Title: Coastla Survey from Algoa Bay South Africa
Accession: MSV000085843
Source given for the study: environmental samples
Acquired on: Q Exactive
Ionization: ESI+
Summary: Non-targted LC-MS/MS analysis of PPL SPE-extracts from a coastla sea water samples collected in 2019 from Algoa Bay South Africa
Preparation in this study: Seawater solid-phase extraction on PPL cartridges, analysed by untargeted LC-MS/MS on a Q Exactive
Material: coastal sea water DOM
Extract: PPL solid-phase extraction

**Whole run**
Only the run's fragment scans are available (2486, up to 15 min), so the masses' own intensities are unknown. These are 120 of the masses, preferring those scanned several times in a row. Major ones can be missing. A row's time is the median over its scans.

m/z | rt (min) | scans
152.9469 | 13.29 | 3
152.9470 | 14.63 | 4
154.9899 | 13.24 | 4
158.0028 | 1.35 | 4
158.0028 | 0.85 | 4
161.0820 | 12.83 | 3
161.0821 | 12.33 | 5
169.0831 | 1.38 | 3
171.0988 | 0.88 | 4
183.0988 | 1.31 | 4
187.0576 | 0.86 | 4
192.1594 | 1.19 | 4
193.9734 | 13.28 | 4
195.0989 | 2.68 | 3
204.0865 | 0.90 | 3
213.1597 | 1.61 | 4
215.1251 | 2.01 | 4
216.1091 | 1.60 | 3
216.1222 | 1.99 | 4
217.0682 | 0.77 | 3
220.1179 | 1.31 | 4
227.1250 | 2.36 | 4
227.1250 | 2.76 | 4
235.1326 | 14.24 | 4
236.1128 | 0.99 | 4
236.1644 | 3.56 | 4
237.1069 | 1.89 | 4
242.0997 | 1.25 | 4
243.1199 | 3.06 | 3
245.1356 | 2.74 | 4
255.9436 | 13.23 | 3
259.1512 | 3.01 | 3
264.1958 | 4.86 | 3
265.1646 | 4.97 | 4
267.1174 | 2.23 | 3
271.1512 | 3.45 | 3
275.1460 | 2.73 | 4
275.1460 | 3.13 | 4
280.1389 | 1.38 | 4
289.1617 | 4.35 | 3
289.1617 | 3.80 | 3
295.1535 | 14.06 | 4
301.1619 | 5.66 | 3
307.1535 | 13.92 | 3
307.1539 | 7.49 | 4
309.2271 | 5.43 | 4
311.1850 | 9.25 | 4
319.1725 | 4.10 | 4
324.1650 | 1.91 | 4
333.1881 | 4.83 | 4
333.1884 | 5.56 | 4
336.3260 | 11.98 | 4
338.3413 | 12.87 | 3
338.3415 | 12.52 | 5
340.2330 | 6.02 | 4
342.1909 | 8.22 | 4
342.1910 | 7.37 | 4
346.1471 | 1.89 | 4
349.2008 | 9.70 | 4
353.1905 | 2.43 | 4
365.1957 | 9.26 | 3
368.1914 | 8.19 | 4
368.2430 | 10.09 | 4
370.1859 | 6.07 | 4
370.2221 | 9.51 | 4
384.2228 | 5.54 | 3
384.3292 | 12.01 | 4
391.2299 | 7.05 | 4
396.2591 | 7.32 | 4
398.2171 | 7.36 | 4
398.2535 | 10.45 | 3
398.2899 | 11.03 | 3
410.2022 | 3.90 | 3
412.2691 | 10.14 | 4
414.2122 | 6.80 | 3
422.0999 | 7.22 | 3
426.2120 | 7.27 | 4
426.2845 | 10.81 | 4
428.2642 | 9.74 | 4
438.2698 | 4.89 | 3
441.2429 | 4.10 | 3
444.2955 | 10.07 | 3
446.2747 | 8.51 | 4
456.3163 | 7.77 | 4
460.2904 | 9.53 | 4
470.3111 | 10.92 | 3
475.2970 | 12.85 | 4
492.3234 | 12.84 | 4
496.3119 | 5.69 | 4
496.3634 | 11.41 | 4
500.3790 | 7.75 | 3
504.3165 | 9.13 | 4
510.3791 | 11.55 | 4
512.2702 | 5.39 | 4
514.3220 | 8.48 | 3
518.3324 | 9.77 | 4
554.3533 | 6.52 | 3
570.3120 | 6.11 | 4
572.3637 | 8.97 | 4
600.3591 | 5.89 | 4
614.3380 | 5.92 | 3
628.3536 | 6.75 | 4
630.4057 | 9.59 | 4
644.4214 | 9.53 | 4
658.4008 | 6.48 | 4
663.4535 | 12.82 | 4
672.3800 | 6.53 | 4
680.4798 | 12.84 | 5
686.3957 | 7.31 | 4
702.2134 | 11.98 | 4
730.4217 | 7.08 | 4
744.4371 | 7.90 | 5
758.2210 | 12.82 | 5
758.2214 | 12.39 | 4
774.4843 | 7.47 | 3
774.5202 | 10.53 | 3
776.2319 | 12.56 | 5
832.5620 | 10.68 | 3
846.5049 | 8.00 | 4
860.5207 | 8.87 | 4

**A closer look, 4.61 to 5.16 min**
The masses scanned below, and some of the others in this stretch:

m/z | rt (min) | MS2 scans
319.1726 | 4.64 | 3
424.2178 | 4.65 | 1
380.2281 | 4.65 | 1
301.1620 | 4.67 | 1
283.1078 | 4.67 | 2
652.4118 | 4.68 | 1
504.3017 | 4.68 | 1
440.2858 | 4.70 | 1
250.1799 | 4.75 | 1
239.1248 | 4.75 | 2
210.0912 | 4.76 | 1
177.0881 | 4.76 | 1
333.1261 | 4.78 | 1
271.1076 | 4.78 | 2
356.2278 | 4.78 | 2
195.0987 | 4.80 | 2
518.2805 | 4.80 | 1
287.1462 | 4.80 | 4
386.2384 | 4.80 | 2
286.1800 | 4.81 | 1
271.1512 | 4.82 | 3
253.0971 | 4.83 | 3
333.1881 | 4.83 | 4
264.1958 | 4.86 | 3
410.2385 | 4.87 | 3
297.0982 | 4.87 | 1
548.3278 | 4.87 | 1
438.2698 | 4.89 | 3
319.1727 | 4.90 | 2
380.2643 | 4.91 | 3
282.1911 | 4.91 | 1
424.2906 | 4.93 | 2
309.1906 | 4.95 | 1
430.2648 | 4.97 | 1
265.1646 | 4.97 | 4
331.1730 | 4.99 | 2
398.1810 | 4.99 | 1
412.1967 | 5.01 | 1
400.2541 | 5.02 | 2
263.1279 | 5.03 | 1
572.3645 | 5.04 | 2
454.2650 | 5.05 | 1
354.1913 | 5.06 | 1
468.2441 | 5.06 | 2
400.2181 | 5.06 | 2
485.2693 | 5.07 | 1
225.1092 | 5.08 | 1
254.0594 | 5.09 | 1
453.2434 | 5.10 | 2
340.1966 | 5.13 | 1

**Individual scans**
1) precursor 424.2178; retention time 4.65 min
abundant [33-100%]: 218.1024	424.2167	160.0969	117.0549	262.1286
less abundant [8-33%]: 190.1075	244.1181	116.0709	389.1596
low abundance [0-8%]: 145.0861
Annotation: Ion formula probably C18H34NO10+. Estimated probability 0.51.
Peaks: 116.0709: C5H10NO2+; 117.0549: C5H9O3+; 145.0861: C7H13O3+; 160.0969: C7H14NO3+; 190.1075: C8H16NO4+; 218.1024: C9H16NO5+; 244.1181: C11H18NO5+; 262.1286: C11H20NO6+; 424.2167: precursor

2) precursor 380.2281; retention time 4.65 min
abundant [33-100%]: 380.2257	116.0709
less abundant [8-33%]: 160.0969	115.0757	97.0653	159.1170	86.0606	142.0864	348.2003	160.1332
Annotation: Candidate ion formulas, none certain: C17H34NO8+, score 0.73. Assuming C17H34NO8+: peaks explained: 160.1332 C8H18NO2+, 160.0969 C7H14NO3+, 159.1170 C12H15+, 115.0757 C6H11O2+, 97.0653 C6H9O+.

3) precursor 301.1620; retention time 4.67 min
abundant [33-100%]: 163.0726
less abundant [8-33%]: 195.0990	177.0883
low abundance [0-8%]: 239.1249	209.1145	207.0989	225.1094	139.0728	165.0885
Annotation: Likely formula C11H20N6O4 ([M+H]+, ion C11H21N6O4+). Estimated probability 0.94.
Structure candidates, most likely first: COCNc1nc(N(CO)COC)nc(N(CO)COC)n1 as [M+H-H2O]+: 0.18; COCNc1nc(NC(C)=O)nc(N(COC)COC)n1 as [M+H]+: 0.07; COCN(CO)c1nc(NCO)nc(N(COC)COC)n1 as [M+H-H2O]+: 0.06; COCNc1nc(N(C)COC)nc(N(C=O)COC)n1 as [M+H]+: 0.04; none of these: 0.65
Peaks: 163.0726: C6H7N6+; 195.0990: C7H11N6O+; 207.0989: C8H11N6O+; 209.1145: C8H13N6O+ (C3H8O3 lost); 239.1249: C9H15N6O2+ (C2H6O2 lost)

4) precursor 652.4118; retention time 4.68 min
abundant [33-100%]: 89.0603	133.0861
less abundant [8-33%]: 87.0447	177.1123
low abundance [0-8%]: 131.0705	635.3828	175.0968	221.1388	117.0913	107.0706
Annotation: C28H58O15, [M+NH4]+: HO-PEG14-OH or an isomer (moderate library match). C(COCCOCCOCCOCCOCCOCCOCCOCCOCCOCCO)OCCOCCOCCO.
Peaks: 87.0447: C4H7O2+; 89.0603: C4H9O2+; 117.0913: C6H13O2+; 131.0705: C6H11O3+; 133.0861: C6H13O3+; 175.0968: C8H15O4+; 177.1123: C8H17O4+; 221.1388: C10H21O5+

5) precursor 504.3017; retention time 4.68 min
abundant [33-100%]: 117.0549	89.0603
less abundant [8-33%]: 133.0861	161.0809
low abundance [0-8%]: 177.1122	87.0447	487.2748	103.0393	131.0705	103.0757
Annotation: Likely COC(=O)COCCOCCOCCOCCOCCOCCOCCOCCOCCO (C21H42O12, [M+NH4]+). Estimated probability 0.79.
Structure candidates for C21H42O12 [M+NH4]+, most likely first: COC(=O)COCCOCCOCCOCCOCCOCCOCCOCCOCCO: 0.79; none of these: 0.21
Peaks: 87.0447: C4H7O2+; 89.0603: C4H9O2+ (piece *CCOCCO); 117.0549: C5H9O3+; 133.0861: C6H13O3+ (piece *CCOCCOCCO); 161.0809: C7H13O4+; 177.1122: C8H17O4+ (piece *CCOCCOCCOCCO)

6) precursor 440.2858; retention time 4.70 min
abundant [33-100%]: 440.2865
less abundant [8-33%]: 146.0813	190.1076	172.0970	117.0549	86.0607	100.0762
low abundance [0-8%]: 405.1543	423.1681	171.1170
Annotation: Candidate ion formulas, none certain: C20H42NO9+, score 0.79. Assuming C20H42NO9+: fragment formulas: 190.1076 C8H16NO4+, 172.0970 C8H14NO3+, 171.1170 C13H15+, 146.0813 C6H12NO3+, 117.0549 C5H9O3+, 100.0762 C5H10NO+, 86.0607 C4H8NO+.

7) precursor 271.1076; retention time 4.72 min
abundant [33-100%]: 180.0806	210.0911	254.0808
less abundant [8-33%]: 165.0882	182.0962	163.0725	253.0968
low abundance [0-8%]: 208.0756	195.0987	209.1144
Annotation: Level 2: 10,11-Dihydro-10,11-dihydroxycarbamazepine | C15H14N2O3 | [M+H]+ | NC(=O)N1c2ccccc2C(O)C(O)c2ccccc21.
Peaks: 180.0806: C13H10N+ (C2H5NO3 lost); 182.0962: C13H12N+ (C2H3NO3 lost); 208.0756: C14H10NO+ (CH5NO2 lost); 210.0911: C14H12NO+ (CH3NO2 lost); 253.0968: C15H13N2O2+ (H2O lost); 254.0808: C15H12NO3+ (NH3 lost)

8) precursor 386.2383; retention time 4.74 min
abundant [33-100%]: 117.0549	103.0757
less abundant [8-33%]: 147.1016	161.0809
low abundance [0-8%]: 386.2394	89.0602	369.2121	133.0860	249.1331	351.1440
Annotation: Tentatively COCCOCCOCCOCCOCCOCCOCC(=O)OC (C16H32O9, [M+NH4]+). Estimated probability 0.68.
Structure candidates for C16H32O9 [M+NH4]+, most likely first: COCCOCCOCCOCCOCCOCCOCC(=O)OC: 0.68; COCCOCCOCCOCCOCCOCCOCCC(=O)O: 0.03; none of these: 0.29
Peaks: 103.0757: C5H11O2+; 117.0549: C5H9O3+; 147.1016: C7H15O3+; 161.0809: C7H13O4+; 386.2394: precursor

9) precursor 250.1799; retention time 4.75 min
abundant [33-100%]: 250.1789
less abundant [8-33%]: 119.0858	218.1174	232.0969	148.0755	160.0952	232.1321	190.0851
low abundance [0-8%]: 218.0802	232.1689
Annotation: Mass differences fit H2O to 232.1689. By mass alone: 148.0755 C9H10NO+, 119.0858 C9H11+.

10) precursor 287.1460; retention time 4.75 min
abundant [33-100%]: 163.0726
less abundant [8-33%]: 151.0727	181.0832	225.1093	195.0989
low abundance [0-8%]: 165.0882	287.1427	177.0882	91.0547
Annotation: Ion formula C12H24NaO6+; adduct and structure open. A better scan would help confirm this. Much of the strong signal is not assigned to this ion.

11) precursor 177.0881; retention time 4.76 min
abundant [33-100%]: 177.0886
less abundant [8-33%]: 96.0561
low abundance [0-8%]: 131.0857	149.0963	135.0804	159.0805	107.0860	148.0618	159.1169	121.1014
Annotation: By mass alone: 148.0618 C6H6N5+, 135.0804 C9H11O+, 121.1014 C9H13+, 107.0860 C8H11+, 96.0561 C4H6N3+.

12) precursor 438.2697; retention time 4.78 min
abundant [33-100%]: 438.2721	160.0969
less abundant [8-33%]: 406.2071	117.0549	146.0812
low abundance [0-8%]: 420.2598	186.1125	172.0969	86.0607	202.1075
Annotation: Mass differences fit H2O to 420.2598. By mass alone: 172.0969 C8H14NO3+, 160.0969 C7H14NO3+, 146.0812 C6H12NO3+, 117.0549 C5H9O3+, 86.0607 C4H8NO+.

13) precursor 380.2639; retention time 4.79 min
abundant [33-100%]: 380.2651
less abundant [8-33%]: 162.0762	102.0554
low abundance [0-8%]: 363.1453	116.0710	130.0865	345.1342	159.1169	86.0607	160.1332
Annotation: Ion formula probably C18H38NO7+. A better scan would help confirm this. Estimated probability 0.75.
Peaks: 86.0607: C4H8NO+; 102.0554: C4H8NO2+; 116.0710: C5H10NO2+; 130.0865: C6H12NO2+; 159.1169: C12H15+; 160.1332: C8H18NO2+; 162.0762: C6H12NO4+; 380.2651: precursor

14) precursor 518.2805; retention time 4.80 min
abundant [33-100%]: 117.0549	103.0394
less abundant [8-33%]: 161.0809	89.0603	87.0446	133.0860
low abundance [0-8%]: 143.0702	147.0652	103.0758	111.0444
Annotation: Tentatively COC(=O)COCCOCCOCCOCCOCCOCCOCCOCCOCC(=O)O (C21H40O13, [M+NH4]+). Estimated probability 0.66.
Structure candidates for C21H40O13 [M+NH4]+, most likely first: COC(=O)COCCOCCOCCOCCOCCOCCOCCOCCOCC(=O)O: 0.66; none of these: 0.34
Peaks: 87.0446: C4H7O2+; 89.0603: C4H9O2+; 103.0394: C4H7O3+; 103.0758: C5H11O2+; 117.0549: C5H9O3+; 133.0860: C6H13O3+; 143.0702: C7H11O3+; 147.0652: C6H11O4+; 161.0809: C7H13O4+

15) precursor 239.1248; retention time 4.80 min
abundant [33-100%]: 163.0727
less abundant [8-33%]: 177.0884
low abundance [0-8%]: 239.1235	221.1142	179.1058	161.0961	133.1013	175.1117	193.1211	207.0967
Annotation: Ion formula probably C11H20NaO4+. The call may need more than this one scan. Estimated probability 0.55.
Peaks: 163.0727: C8H12NaO2+ (C3H8O2 lost); 177.0884: C9H14NaO2+ (C2H6O2 lost); 221.1142: C11H18NaO3+ (H2O lost); 239.1235: precursor

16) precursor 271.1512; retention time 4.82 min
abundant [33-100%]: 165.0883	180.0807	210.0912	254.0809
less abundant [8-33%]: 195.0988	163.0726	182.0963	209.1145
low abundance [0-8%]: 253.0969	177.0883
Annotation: Ion formula probably C10H19N6O3+. Another ion of the same compound would help confirm this. Much of the strong signal is not assigned to this ion.

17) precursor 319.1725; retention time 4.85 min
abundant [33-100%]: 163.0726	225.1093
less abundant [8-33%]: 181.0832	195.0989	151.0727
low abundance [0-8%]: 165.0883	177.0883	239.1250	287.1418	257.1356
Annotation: Tentatively COCN(CO)c1nc(NCO)nc(N(COC)COC)n1 or a related isomer (C11H22N6O5, [M+H]+). Estimated probability 0.52.
Structure candidates for C11H22N6O5 [M+H]+, most likely first: COCN(CO)c1nc(NCO)nc(N(COC)COC)n1: 0.30; COCNc1nc(N(CO)COC)nc(N(CO)COC)n1: 0.24; none of these: 0.46
Peaks: 163.0726: C6H7N6+; 165.0883: C6H9N6+; 181.0832: C5H13N2O5+; 225.1093: C8H13N6O2+

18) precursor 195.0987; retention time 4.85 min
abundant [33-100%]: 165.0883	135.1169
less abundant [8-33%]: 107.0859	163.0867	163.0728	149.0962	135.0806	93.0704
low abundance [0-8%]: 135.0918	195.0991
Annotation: Likely formula C11H14O3 ([M+H]+, ion C11H15O3+).

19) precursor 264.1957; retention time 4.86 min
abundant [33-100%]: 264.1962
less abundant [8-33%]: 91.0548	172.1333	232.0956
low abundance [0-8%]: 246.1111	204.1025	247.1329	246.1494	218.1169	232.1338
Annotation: Ion formula probably C16H26NO2+. Estimated probability 0.89.
Peaks: 91.0548: C7H7+; 172.1333: C9H18NO2+ (C7H8 lost); 264.1962: precursor

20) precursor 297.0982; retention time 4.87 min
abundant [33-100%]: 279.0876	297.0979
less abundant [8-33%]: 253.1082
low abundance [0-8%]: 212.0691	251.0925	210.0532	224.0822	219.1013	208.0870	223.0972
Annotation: Tentatively 4-Carboxynevirapine, O=C1Nc2c(C(=O)O)ccnc2N(C2CC2)c2ncccc21 (C15H12N4O3, [M+H]+). Estimated probability 0.56.
Structure candidates for C15H12N4O3 [M+H]+, most likely first: 4-Carboxynevirapine, O=C1Nc2c(C(=O)O)ccnc2N(C2CC2)c2ncccc21: 0.56; none of these: 0.44
Peaks: 251.0925: C14H11N4O+ (CH2O2 lost); 253.1082: C14H13N4O+ (CO2 lost); 279.0876: C15H11N4O2+ (H2O lost); 297.0979: precursor

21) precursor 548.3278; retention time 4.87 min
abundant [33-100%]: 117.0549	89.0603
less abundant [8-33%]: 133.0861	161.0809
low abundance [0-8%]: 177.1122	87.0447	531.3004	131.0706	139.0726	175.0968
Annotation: Likely COC(=O)COCCOCCOCCOCCOCCOCCOCCOCCOCCOCCO (C23H46O13, [M+NH4]+). Estimated probability 0.73.
Structure candidates for C23H46O13 [M+NH4]+, most likely first: COC(=O)COCCOCCOCCOCCOCCOCCOCCOCCOCCOCCO: 0.73; O=C(O)CCOCCOCCOCCOCCOCCOCCOCCOCCOCCOCCO: 0.04; none of these: 0.23
Peaks: 87.0447: C4H7O2+; 89.0603: C4H9O2+ (piece *CCOCCO); 117.0549: C5H9O3+; 133.0861: C6H13O3+ (piece *CCOCCOCCO); 161.0809: C7H13O4+; 177.1122: C8H17O4+ (piece *CCOCCOCCOCCO)

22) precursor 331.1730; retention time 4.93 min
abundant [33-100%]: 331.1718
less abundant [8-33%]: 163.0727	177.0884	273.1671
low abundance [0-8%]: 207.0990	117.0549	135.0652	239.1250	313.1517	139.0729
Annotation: Ion formula probably C12H23N6O5+. A better scan would help confirm this. Estimated probability 0.75.
Structure candidates, most likely first: COCN(COC)c1nc(NC=O)nc(N(COC)COC)n1 as [M+H]+: 0.06; COCN(CO)c1nc(N(CO)COC)nc(N(CO)COC)n1 as [M+H-H2O]+: 0.04; COCN(CO)c1nc(N(CO)CO)nc(N(COC)COC)n1 as [M+H-H2O]+: 0.03; none of these: 0.87
Peaks: 117.0549: C5H9O3+; 135.0652: C5H11O4+; 163.0727: C6H7N6+; 177.0884: C7H9N6+; 239.1250: C9H15N6O2+ (C3H8O3 lost); 273.1671: C10H21N6O3+ (C2H2O2 lost); 331.1718: precursor

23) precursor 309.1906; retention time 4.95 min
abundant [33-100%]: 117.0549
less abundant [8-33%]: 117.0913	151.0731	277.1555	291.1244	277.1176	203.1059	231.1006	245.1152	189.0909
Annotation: By mass alone: 117.0913 C6H13O2+, 117.0549 C5H9O3+.

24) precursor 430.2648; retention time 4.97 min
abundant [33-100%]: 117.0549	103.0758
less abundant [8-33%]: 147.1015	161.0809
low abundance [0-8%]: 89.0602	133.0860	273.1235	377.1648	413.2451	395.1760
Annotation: Tentatively COCCOCCOCCOCCOCCOCCOCCOCC(=O)OC (C18H36O10, [M+NH4]+). Estimated probability 0.68.
Structure candidates for C18H36O10 [M+NH4]+, most likely first: COCCOCCOCCOCCOCCOCCOCCOCC(=O)OC: 0.68; COCCOCCOCCOCCOCCOCCOCCOCCC(=O)O: 0.05; none of these: 0.27
Peaks: 89.0602: C4H9O2+; 103.0758: C5H11O2+; 117.0549: C5H9O3+; 147.1015: C7H15O3+; 161.0809: C7H13O4+

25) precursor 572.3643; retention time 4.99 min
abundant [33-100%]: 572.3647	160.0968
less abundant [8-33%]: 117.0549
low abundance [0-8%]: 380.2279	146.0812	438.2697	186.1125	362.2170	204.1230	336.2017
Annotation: Candidate ion formulas, none certain: C26H54NO12+, score 0.88. Assuming C26H54NO12+: fragments: 438.2697 C20H40NO9+, 380.2279 C17H34NO8+, 336.2017 C15H30NO7+, 204.1230 C9H18NO4+, 186.1125 C9H16NO3+, 160.0968 C7H14NO3+, 146.0812 C6H12NO3+, 117.0549 C5H9O3+.

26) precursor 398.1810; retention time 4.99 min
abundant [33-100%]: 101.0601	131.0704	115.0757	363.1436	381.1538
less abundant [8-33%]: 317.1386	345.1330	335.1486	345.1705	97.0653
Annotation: Likely formula C19H24O8 ([M+NH4]+, ion C19H28NO8+). Estimated probability 0.96.
Peaks: 97.0653: C6H9O+; 101.0601: C5H9O2+; 115.0757: C6H11O2+; 131.0704: C6H11O3+; 317.1386: C18H21O5+; 335.1486: C18H23O6+ (CH5NO2 lost); 345.1330: C19H21O6+ (2 H2O + NH3 lost); 363.1436: C19H23O7+ (H2O + NH3 lost)

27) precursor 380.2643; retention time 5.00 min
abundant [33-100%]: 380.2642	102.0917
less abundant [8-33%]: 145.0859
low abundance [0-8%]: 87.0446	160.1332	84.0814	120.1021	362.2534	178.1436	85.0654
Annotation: Ion formula probably C18H38NO7+. Estimated probability 0.77.
Peaks: 84.0814: C5H10N+; 87.0446: C4H7O2+; 102.0917: C5H12NO+; 120.1021: C5H14NO2+; 145.0859: C7H13O3+; 160.1332: C8H18NO2+; 178.1436: C8H20NO3+; 362.2534: C18H36NO6+ (H2O lost); 380.2642: precursor

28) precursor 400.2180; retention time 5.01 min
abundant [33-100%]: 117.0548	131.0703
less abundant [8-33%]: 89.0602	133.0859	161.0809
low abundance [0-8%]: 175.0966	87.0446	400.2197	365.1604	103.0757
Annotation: Likely formula C16H30O10 ([M+NH4]+, ion C16H34NO10+). Estimated probability 0.71.
Peaks: 87.0446: C4H7O2+; 89.0602: C4H9O2+; 117.0548: C5H9O3+; 131.0703: C6H11O3+; 133.0859: C6H13O3+; 161.0809: C7H13O4+; 175.0966: C8H15O4+; 400.2197: precursor

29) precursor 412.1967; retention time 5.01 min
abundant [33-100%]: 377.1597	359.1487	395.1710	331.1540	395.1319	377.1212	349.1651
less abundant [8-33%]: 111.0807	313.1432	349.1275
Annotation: Ion formula C20H30NO8+; adduct and structure open. Estimated probability 1.00.
Peaks: 111.0807: C7H11O+; 313.1432: C19H21O4+; 331.1540: C19H23O5+; 349.1651: C19H25O6+ (CH5NO2 lost); 359.1487: C20H23O6+ (2 H2O + NH3 lost); 377.1597: C20H25O7+ (H2O + NH3 lost); 395.1710: C20H27O8+ (NH3 lost)

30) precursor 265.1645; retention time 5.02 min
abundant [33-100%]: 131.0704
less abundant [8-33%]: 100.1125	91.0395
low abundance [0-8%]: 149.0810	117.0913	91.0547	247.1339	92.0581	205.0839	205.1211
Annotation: Likely formula C12H24O6 ([M+H]+, ion C12H25O6+). Estimated probability 0.93.
Peaks: 91.0395: C3H7O3+; 91.0547: C7H7+; 117.0913: C6H13O2+; 131.0704: C6H11O3+; 149.0810: C6H13O4+

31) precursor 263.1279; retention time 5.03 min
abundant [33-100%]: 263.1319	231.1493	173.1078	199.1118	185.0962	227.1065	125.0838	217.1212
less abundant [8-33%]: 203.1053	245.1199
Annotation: Likely formula C15H18O4 ([M+H]+, ion C15H19O4+). Estimated probability 0.78.
Peaks: 185.0962: C13H13O+ (C2H6O3 lost); 199.1118: C14H15O+ (CH2O2 + H2O lost); 227.1065: C15H15O2+ (2 H2O lost)

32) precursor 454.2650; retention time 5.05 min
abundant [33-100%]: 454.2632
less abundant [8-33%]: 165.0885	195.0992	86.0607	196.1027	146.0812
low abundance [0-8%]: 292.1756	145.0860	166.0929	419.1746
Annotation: By mass alone: 146.0812 C6H12NO3+, 145.0860 C7H13O3+.

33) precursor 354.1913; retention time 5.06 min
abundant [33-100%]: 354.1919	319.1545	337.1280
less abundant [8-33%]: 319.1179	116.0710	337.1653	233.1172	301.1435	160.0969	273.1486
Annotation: Ion formula C18H28NO6+; adduct and structure open. Estimated probability 1.00.
Peaks: 160.0969: C7H14NO3+; 233.1172: C14H17O3+; 273.1486: C17H21O3+; 301.1435: C18H21O4+ (2 H2O + NH3 lost); 319.1545: C18H23O5+ (H2O + NH3 lost); 337.1653: C18H25O6+ (NH3 lost); 354.1919: precursor

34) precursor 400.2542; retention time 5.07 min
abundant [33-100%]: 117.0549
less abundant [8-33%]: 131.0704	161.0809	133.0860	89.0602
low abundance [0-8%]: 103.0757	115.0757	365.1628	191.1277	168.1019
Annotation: Likely formula C17H34O9 ([M+NH4]+, ion C17H38NO9+). Estimated probability 0.99.
Peaks: 89.0602: C4H9O2+; 117.0549: C5H9O3+; 131.0704: C6H11O3+; 133.0860: C6H13O3+; 161.0809: C7H13O4+

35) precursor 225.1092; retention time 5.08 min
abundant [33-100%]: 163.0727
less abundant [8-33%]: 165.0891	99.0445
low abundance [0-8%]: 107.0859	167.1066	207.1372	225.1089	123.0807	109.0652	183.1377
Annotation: Ion formula probably C10H18NaO4+. The call may need more than this one scan. Estimated probability 0.55.
Peaks: 99.0445: C5H7O2+; 107.0859: C8H11+; 109.0652: C7H9O+; 123.0807: C8H11O+; 163.0727: C8H12NaO2+ (C2H6O2 lost); 165.0891: C8H14NaO2+ (C2H4O2 lost); 167.1066: C10H15O2+; 225.1089: precursor

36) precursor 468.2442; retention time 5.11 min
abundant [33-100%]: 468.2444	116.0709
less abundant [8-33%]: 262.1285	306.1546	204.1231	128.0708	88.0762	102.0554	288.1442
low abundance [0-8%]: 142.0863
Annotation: Ion formula probably C20H38NO11+. Estimated probability 0.75.
Peaks: 88.0762: C4H10NO+; 102.0554: C4H8NO2+; 116.0709: C5H10NO2+; 128.0708: C6H10NO2+; 142.0863: C7H12NO2+; 204.1231: C9H18NO4+; 262.1285: C11H20NO6+; 288.1442: C13H22NO6+; 306.1546: C13H24NO7+; 468.2444: precursor

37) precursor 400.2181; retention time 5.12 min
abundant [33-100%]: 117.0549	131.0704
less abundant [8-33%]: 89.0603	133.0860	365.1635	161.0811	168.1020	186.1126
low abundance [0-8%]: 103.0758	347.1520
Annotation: Ion formula probably C16H34NO10+. Estimated probability 0.72.
Peaks: 89.0603: C4H9O2+; 103.0758: C5H11O2+; 117.0549: C5H9O3+; 131.0704: C6H11O3+; 133.0860: C6H13O3+; 161.0811: C7H13O4+; 168.1020: C9H14NO2+; 186.1126: C9H16NO3+

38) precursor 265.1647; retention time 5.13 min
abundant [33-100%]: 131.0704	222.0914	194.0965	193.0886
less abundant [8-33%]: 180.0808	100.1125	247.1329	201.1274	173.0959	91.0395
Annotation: Ion formula probably C12H25O6+. Much of the strong signal is not assigned to this ion.

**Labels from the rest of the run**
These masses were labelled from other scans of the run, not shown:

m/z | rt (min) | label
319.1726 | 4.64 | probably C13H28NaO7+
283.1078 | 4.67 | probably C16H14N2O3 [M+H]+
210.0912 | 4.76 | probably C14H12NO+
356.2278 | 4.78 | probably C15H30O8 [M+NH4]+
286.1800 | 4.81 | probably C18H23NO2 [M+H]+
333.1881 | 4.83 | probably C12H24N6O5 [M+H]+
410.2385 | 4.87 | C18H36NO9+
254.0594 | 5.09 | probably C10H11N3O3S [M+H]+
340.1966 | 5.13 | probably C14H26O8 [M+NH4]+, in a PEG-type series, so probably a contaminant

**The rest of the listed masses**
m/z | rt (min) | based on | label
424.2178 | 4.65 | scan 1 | tentatively C18H34NO10+, in a PEG-type series, so probably a contaminant
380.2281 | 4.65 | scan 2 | not assigned
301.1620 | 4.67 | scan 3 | probably C11H20N6O4 [M+H]+
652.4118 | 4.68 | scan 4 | tentatively HO-PEG14-OH or an isomer, C28H58O15 [M+NH4]+, usually a lab contaminant
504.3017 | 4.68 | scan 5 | likely COC(=O)COCCOCCOCCOCCOCCOCCOCCOCCOCCO, C21H42O12 [M+NH4]+, usually a lab contaminant
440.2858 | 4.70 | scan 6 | not assigned
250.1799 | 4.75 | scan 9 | not assigned
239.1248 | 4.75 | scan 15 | tentatively C11H20NaO4+
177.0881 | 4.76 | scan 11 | not assigned
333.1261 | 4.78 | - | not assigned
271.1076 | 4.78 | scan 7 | putatively 10,11-Dihydro-10,11-dihydroxycarbamazepine, C15H14N2O3 [M+H]+
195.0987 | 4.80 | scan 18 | probably C11H14O3 [M+H]+
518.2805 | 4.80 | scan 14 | tentatively COC(=O)COCCOCCOCCOCCOCCOCCOCCOCCOCC(=O)O, C21H40O13 [M+NH4]+, usually a lab contaminant
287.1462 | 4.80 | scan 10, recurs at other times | probably C12H24NaO6+ (the spectrum may be mixed) (perhaps background, or a peak's tail)
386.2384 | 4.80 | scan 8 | tentatively COCCOCCOCCOCCOCCOCCOCC(=O)OC, C16H32O9 [M+NH4]+, usually a lab contaminant
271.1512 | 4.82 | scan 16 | tentatively C10H19N6O3+ (the spectrum may be mixed)
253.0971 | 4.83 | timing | probably [M+H-H2O]+ of the molecule that gives 271.1076 (putatively 10,11-Dihydro-10,11-dihydroxycarbamazepine)
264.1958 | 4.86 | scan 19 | tentatively C16H26NO2+
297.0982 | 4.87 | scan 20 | tentatively 4-Carboxynevirapine, C15H12N4O3 [M+H]+
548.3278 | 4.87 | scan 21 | likely COC(=O)COCCOCCOCCOCCOCCOCCOCCOCCOCCOCCO, C23H46O13 [M+NH4]+, usually a lab contaminant
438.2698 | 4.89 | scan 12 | not assigned
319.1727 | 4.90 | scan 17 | tentatively COCN(CO)c1nc(NCO)nc(N(COC)COC)n1 or an isomer, C11H22N6O5 [M+H]+, usually a lab contaminant
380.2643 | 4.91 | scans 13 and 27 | tentatively C18H38NO7+
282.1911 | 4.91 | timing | probably [M+NH4]+ of the molecule that gives 265.1646 (C12H24O6)
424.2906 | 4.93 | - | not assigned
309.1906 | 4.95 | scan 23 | not assigned
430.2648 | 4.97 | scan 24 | tentatively COCCOCCOCCOCCOCCOCCOCCOCC(=O)OC, C18H36O10 [M+NH4]+, usually a lab contaminant
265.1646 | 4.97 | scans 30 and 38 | probably C12H24O6 [M+H]+
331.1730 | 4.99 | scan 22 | tentatively C12H23N6O5+
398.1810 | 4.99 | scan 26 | probably C19H24O8 [M+NH4]+
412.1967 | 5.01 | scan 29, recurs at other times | C20H30NO8+ (perhaps background, or a peak's tail)
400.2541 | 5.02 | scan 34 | probably C17H34O9 [M+NH4]+
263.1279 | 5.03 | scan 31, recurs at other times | probably C15H18O4 [M+H]+ (perhaps background, or a peak's tail)
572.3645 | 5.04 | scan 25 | not assigned
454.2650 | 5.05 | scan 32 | not assigned
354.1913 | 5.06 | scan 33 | C18H28NO6+
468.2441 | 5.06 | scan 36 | tentatively C20H38NO11+, in a PEG-type series, so probably a contaminant
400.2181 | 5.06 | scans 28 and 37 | probably C16H30O10 [M+NH4]+
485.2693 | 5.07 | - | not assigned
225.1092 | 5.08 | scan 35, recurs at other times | tentatively C10H18NaO4+ (perhaps background, or a peak's tail)
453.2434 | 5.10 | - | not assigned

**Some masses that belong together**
- At 4.78 min, 2 masses probably come from one molecule, putatively 10,11-Dihydro-10,11-dihydroxycarbamazepine (C15H14N2O3): 271.1076 [M+H]+ and 253.0971 [M+H-H2O]+.
- At 4.97 min, 2 masses probably come from one molecule, C12H24O6: 265.1646 [M+H]+ and 282.1911 [M+NH4]+.